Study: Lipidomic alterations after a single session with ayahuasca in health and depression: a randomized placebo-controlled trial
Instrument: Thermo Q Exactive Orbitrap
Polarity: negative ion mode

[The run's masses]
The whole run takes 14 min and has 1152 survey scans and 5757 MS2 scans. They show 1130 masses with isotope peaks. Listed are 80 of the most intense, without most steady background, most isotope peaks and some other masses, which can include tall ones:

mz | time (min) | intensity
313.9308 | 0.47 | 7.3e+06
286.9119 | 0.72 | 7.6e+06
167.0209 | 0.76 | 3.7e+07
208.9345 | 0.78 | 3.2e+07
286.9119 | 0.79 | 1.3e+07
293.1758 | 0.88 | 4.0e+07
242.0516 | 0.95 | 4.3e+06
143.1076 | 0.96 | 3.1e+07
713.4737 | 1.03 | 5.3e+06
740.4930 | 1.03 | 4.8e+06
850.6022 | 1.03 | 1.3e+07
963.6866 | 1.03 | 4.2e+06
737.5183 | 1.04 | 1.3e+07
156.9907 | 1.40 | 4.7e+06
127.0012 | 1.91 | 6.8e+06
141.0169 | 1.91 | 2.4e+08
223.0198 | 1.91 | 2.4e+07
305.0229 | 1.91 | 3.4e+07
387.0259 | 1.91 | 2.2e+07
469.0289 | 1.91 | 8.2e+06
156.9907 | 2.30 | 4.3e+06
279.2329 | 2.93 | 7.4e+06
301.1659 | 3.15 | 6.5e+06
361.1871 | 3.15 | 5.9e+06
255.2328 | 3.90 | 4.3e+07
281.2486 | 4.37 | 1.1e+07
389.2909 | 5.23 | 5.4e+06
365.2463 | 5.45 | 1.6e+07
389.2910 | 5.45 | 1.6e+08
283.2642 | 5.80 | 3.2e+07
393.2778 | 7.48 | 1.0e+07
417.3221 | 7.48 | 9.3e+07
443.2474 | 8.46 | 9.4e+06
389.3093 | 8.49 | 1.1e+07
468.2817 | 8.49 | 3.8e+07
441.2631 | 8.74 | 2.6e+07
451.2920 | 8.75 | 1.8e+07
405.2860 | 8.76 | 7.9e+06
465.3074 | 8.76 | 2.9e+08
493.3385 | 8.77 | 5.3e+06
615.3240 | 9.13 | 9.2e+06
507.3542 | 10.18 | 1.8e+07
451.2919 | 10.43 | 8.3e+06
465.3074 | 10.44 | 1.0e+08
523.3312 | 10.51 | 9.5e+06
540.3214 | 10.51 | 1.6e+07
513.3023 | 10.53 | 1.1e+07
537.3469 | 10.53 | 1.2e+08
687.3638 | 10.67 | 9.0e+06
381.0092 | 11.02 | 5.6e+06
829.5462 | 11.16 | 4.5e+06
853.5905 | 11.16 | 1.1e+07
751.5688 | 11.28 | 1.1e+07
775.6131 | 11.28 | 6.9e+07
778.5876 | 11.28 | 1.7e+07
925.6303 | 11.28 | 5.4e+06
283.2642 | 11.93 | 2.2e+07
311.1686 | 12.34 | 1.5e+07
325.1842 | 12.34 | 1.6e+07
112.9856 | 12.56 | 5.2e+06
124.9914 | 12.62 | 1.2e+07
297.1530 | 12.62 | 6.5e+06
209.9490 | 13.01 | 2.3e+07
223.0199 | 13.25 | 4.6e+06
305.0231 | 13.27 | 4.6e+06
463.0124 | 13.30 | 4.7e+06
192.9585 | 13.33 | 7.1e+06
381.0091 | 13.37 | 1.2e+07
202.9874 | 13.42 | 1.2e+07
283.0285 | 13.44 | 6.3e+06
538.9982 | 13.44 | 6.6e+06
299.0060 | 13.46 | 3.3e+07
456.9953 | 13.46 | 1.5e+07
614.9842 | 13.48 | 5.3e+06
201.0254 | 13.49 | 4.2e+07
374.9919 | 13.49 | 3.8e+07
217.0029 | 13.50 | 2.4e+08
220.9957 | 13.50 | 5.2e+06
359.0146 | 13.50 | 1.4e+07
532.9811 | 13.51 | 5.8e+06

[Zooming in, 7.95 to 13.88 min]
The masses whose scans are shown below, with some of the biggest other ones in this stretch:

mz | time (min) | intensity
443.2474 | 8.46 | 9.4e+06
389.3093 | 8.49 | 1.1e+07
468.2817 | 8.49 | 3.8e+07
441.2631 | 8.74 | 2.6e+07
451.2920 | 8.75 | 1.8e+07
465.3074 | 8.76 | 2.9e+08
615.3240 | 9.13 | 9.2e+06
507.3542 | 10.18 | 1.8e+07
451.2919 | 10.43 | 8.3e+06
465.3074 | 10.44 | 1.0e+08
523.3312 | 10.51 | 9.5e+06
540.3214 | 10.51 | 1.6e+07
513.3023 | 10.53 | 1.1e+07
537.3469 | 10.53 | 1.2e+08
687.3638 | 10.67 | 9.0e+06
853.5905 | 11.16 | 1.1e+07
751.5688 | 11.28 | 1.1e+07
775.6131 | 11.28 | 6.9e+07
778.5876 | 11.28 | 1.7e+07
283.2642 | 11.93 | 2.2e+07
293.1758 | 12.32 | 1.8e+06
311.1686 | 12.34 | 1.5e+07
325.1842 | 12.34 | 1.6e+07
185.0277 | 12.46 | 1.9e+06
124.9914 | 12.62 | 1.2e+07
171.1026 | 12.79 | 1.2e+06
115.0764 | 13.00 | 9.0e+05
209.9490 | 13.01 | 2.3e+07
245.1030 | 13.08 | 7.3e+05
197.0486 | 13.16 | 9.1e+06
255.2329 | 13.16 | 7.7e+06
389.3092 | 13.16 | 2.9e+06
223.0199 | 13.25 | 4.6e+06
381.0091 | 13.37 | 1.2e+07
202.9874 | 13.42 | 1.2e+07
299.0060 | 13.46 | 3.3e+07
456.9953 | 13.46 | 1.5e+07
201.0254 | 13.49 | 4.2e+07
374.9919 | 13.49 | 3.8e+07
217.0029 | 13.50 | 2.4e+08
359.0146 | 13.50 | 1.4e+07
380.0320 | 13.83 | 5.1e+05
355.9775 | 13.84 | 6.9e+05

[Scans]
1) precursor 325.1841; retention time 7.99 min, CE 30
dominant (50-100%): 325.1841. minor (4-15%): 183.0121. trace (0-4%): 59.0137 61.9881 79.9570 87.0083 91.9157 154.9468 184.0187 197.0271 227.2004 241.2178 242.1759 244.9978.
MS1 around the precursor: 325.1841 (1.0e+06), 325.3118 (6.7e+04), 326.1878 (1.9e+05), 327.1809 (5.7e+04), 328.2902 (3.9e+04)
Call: The ion is C18H29O3S-. Estimated probability 1.00. Class: Benzene and substituted derivatives.
Peak assignments: 325.1841 = precursor; 197.0271 = C9H9O3S- (C9H20 lost); 183.0121 = C8H7O3S- (C10H22 lost); 87.0083 = C3H3O3-; 59.0137 = C2H3O2-

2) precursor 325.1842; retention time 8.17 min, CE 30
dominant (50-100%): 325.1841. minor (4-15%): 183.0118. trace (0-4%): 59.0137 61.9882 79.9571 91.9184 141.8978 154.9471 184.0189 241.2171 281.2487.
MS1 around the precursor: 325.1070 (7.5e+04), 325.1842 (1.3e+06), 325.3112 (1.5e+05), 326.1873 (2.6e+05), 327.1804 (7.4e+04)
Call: The ion is C18H29O3S-. Estimated probability 1.00. Class: Benzene and substituted derivatives.
Peak assignments: 325.1841 = precursor; 183.0118 = C8H7O3S- (C10H22 lost); 59.0137 = C2H3O2-

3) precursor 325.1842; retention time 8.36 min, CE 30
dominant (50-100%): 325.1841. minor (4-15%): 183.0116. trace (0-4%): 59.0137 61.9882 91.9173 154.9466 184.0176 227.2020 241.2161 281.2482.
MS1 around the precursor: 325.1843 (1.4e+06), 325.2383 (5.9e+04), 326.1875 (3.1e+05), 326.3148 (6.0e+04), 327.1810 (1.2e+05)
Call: The ion is C18H29O3S-. Estimated probability 1.00. Class: Benzene and substituted derivatives.
Peak assignments: 325.1841 = precursor; 227.2020 = C14H27O2- (C4H2OS lost); 183.0116 = C8H7O3S- (C10H22 lost); 59.0137 = C2H3O2-

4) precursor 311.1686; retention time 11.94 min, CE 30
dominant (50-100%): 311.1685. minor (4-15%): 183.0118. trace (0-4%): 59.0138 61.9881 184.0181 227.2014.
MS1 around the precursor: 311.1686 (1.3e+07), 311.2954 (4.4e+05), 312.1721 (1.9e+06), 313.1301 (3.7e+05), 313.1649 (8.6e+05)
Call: Likely formula C17H28O3S ([M-H]-, ion C17H27O3S-). Estimated probability 0.79.
Ranked candidates for C17H28O3S [M-H]-: 4-undecan-3-ylbenzenesulfonic acid, CCCCCCCCC(CC)c1ccc(S(=O)(=O)O)cc1: 0.37; 4-undecylbenzenesulfonic acid, CCCCCCCCCCCc1ccc(S(=O)(=O)O)cc1: 0.08; C11-LAS, CCCCCCC(CCCC)c1ccc(S(=O)(=O)O)cc1: 0.05; other: 0.50
Peak assignments: 311.1685 = precursor; 183.0118 = C8H7O3S- (C9H20 lost); 59.0138 = C2H3O2-

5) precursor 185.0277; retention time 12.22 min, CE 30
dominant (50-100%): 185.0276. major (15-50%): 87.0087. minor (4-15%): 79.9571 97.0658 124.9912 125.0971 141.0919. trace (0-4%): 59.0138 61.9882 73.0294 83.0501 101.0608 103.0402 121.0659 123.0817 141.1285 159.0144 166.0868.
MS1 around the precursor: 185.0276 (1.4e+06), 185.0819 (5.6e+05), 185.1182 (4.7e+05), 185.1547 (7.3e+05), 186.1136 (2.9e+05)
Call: Likely formula C8H10O3S ([M-H]-, ion C8H9O3S-). Estimated probability 0.96. Class: Benzene and substituted derivatives.
Ranked candidates for C8H10O3S [M-H]-: 4-ethylphenylsulfonic acid, CCc1ccc(S(=O)(=O)O)cc1: 0.10; 2,4-Dimethylbenzenesulfonic acid, Cc1ccc(S(=O)(=O)O)c(C)c1: 0.04; other: 0.86
Peak assignments: 185.0276 = precursor; 121.0659 = C8H9O- (O2S lost); 103.0402 = C4H7O3- (C4H2S lost); 97.0658 = C6H9O- (C2O2S lost); 87.0087 = C3H3O3- (C5H6S lost); 83.0501 = C5H7O- (C3H2O2S lost); 73.0294 = C3H5O2- (C5H4OS lost); 59.0138 = C2H3O2- (C6H6OS lost)

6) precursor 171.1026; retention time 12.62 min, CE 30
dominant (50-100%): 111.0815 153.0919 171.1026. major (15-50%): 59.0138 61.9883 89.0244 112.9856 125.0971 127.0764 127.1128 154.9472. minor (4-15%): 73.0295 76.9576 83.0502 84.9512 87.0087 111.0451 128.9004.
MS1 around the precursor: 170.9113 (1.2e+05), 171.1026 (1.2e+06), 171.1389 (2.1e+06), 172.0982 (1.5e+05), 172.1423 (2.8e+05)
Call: The ion is C9H15O3-. Estimated probability 0.92.
Peak assignments: 171.1026 = precursor; 153.0919 = C9H13O2- (H2O lost); 127.1128 = C8H15O- (CO2 lost); 127.0764 = C7H11O2- (C2H4O lost); 125.0971 = C8H13O- (CH2O2 lost); 111.0815 = C7H11O- (C2H4O2 lost); 111.0451 = C6H7O2- (C3H8O lost); 89.0244 = C3H5O3- (C6H10 lost); 87.0087 = C3H3O3- (C6H12 lost); 83.0502 = C5H7O- (C4H8O2 lost); 73.0295 = C3H5O2- (C6H10O lost); 59.0138 = C2H3O2- (C7H12O lost)

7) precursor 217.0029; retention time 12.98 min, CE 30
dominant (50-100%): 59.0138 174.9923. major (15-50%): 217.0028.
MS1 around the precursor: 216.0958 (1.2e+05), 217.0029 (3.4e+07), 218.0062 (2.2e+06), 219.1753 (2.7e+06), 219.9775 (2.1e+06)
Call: Mass differences fit C2H2O to 174.9923. Low-mass fragments fit 59.0138 C2H3O2-.

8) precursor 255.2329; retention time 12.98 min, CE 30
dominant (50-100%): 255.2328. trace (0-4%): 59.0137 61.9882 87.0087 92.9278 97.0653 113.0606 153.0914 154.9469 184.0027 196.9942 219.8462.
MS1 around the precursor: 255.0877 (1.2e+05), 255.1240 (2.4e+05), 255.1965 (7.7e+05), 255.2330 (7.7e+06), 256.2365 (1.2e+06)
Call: The ion is C16H31O2-.

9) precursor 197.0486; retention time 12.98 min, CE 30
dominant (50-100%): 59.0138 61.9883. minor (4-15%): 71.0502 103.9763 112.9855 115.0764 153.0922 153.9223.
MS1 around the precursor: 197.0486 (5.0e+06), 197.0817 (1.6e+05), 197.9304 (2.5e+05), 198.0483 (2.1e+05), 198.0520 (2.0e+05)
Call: Low-mass fragments fit 115.0764 C6H11O2-, 71.0502 C4H7O-, 59.0138 C2H3O2-.

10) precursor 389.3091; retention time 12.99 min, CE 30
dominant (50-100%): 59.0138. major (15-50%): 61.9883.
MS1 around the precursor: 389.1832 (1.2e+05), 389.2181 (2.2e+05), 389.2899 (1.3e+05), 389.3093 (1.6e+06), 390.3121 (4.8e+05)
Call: Ranked ion formulas (unconfirmed): C22H45O3S- 0.16. Low-mass fragments fit 59.0138 C2H3O2-.

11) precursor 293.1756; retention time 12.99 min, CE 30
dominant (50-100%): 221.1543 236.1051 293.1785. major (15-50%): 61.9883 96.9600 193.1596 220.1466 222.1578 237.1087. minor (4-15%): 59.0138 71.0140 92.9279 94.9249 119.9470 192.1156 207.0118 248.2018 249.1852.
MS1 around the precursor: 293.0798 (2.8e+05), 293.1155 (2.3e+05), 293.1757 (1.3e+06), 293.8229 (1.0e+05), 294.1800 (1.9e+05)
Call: Low-mass fragments fit 71.0140 C3H3O2-, 59.0138 C2H3O2-.

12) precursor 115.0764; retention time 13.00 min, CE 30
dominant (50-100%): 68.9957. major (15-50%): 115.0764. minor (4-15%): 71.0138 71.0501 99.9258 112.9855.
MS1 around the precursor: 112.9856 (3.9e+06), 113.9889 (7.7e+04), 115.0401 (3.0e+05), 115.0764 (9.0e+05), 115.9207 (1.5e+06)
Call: Likely formula C6H12O2 ([M-H]-, ion C6H11O2-). Much of the strong signal is not assigned to this ion.

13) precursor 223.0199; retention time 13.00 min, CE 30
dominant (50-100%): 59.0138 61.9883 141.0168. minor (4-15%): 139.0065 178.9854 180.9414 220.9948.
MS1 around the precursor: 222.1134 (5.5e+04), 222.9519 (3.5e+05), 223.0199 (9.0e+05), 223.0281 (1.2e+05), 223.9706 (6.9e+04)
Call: Probably not a sample metabolite as such: salt cluster ion, C6H9O6Na2-. Estimated probability 0.97.

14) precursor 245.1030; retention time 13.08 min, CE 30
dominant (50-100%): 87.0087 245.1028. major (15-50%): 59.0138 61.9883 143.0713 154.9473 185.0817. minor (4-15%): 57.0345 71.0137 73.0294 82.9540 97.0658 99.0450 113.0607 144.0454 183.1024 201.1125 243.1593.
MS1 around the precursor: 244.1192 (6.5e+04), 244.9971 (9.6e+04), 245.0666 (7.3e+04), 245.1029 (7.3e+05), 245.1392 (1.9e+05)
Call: The ion is C11H17O6-. Estimated probability 0.90.
Peak assignments: 245.1028 = precursor; 201.1125 = C10H17O4- (CO2 lost); 185.0817 = C9H13O4- (C2H4O2 lost); 183.1024 = C10H15O3- (CH2O3 lost); 143.0713 = C7H11O3- (C4H6O3 lost); 113.0607 = C6H9O2- (C5H8O4 lost); 99.0450 = C5H7O2- (C6H10O4 lost); 97.0658 = C6H9O- (C5H8O5 lost); 87.0087 = C3H3O3- (C8H14O3 lost); 73.0294 = C3H5O2- (C8H12O4 lost); 71.0137 = C3H3O2- (C8H14O4 lost); 59.0138 = C2H3O2- (C9H14O4 lost); 57.0345 = C3H5O- (C8H12O5 lost)

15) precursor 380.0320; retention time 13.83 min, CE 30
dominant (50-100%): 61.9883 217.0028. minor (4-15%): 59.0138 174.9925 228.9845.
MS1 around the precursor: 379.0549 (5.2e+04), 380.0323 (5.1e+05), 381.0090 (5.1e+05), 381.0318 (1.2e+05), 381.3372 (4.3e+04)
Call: The ion is best explained as C16H9F3N3O3S-.
Peak assignments: 59.0138 = C2H3O2-

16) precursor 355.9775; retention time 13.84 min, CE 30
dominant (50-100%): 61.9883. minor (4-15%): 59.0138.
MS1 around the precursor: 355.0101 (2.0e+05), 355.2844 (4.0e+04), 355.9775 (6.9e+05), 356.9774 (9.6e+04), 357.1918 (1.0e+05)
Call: Level 4: C14H5ClF2NO6-.

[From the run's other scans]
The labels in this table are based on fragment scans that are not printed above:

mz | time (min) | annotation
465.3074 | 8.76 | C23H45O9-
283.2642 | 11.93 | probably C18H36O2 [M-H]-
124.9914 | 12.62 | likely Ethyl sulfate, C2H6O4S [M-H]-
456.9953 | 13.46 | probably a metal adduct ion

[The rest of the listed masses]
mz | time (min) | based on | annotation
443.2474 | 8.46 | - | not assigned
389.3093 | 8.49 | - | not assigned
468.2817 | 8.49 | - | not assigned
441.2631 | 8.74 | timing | probably [M+Cl]- of the molecule that gives 465.3074 (C21H42O7)
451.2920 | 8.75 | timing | probably [M+HCOO]- of the molecule that gives 465.3074 (C21H42O7)
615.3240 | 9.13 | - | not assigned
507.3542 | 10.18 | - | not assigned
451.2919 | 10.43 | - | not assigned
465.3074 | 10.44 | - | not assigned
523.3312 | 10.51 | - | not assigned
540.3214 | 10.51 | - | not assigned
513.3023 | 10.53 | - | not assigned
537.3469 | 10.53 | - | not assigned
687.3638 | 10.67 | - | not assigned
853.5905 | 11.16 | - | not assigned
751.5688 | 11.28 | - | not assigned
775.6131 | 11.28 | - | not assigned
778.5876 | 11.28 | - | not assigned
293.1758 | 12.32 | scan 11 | not assigned
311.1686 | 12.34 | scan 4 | probably C17H28O3S [M-H]-
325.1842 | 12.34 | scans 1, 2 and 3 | C18H29O3S-
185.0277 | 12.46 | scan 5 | probably C8H10O3S [M-H]-
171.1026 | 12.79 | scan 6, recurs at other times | C9H15O3- (perhaps background, or a peak's tail)
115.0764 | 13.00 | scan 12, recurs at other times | probably C6H12O2 [M-H]- (the spectrum may be mixed) (perhaps background, or a peak's tail)
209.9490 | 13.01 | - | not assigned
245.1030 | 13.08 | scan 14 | C11H17O6-
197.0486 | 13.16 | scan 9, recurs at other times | not assigned (perhaps background, or a peak's tail)
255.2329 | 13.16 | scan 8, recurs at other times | probably C16H31O2- (perhaps background, or a peak's tail)
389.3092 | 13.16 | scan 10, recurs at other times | not assigned (perhaps background, or a peak's tail)
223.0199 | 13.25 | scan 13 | probably a salt cluster ion
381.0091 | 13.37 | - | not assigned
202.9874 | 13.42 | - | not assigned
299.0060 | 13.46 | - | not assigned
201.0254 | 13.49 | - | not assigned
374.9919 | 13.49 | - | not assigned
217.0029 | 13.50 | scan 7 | not assigned
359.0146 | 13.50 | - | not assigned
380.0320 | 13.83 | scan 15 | C16H9F3N3O3S-
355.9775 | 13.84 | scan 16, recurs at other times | C14H5ClF2NO6- (perhaps background, or a peak's tail)

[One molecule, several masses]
- At 8.76 min, 3 masses probably come from one molecule, C21H42O7: 465.3074 [M+CH3COO]-, 451.2920 [M+HCOO]- and 441.2631 [M+Cl]-.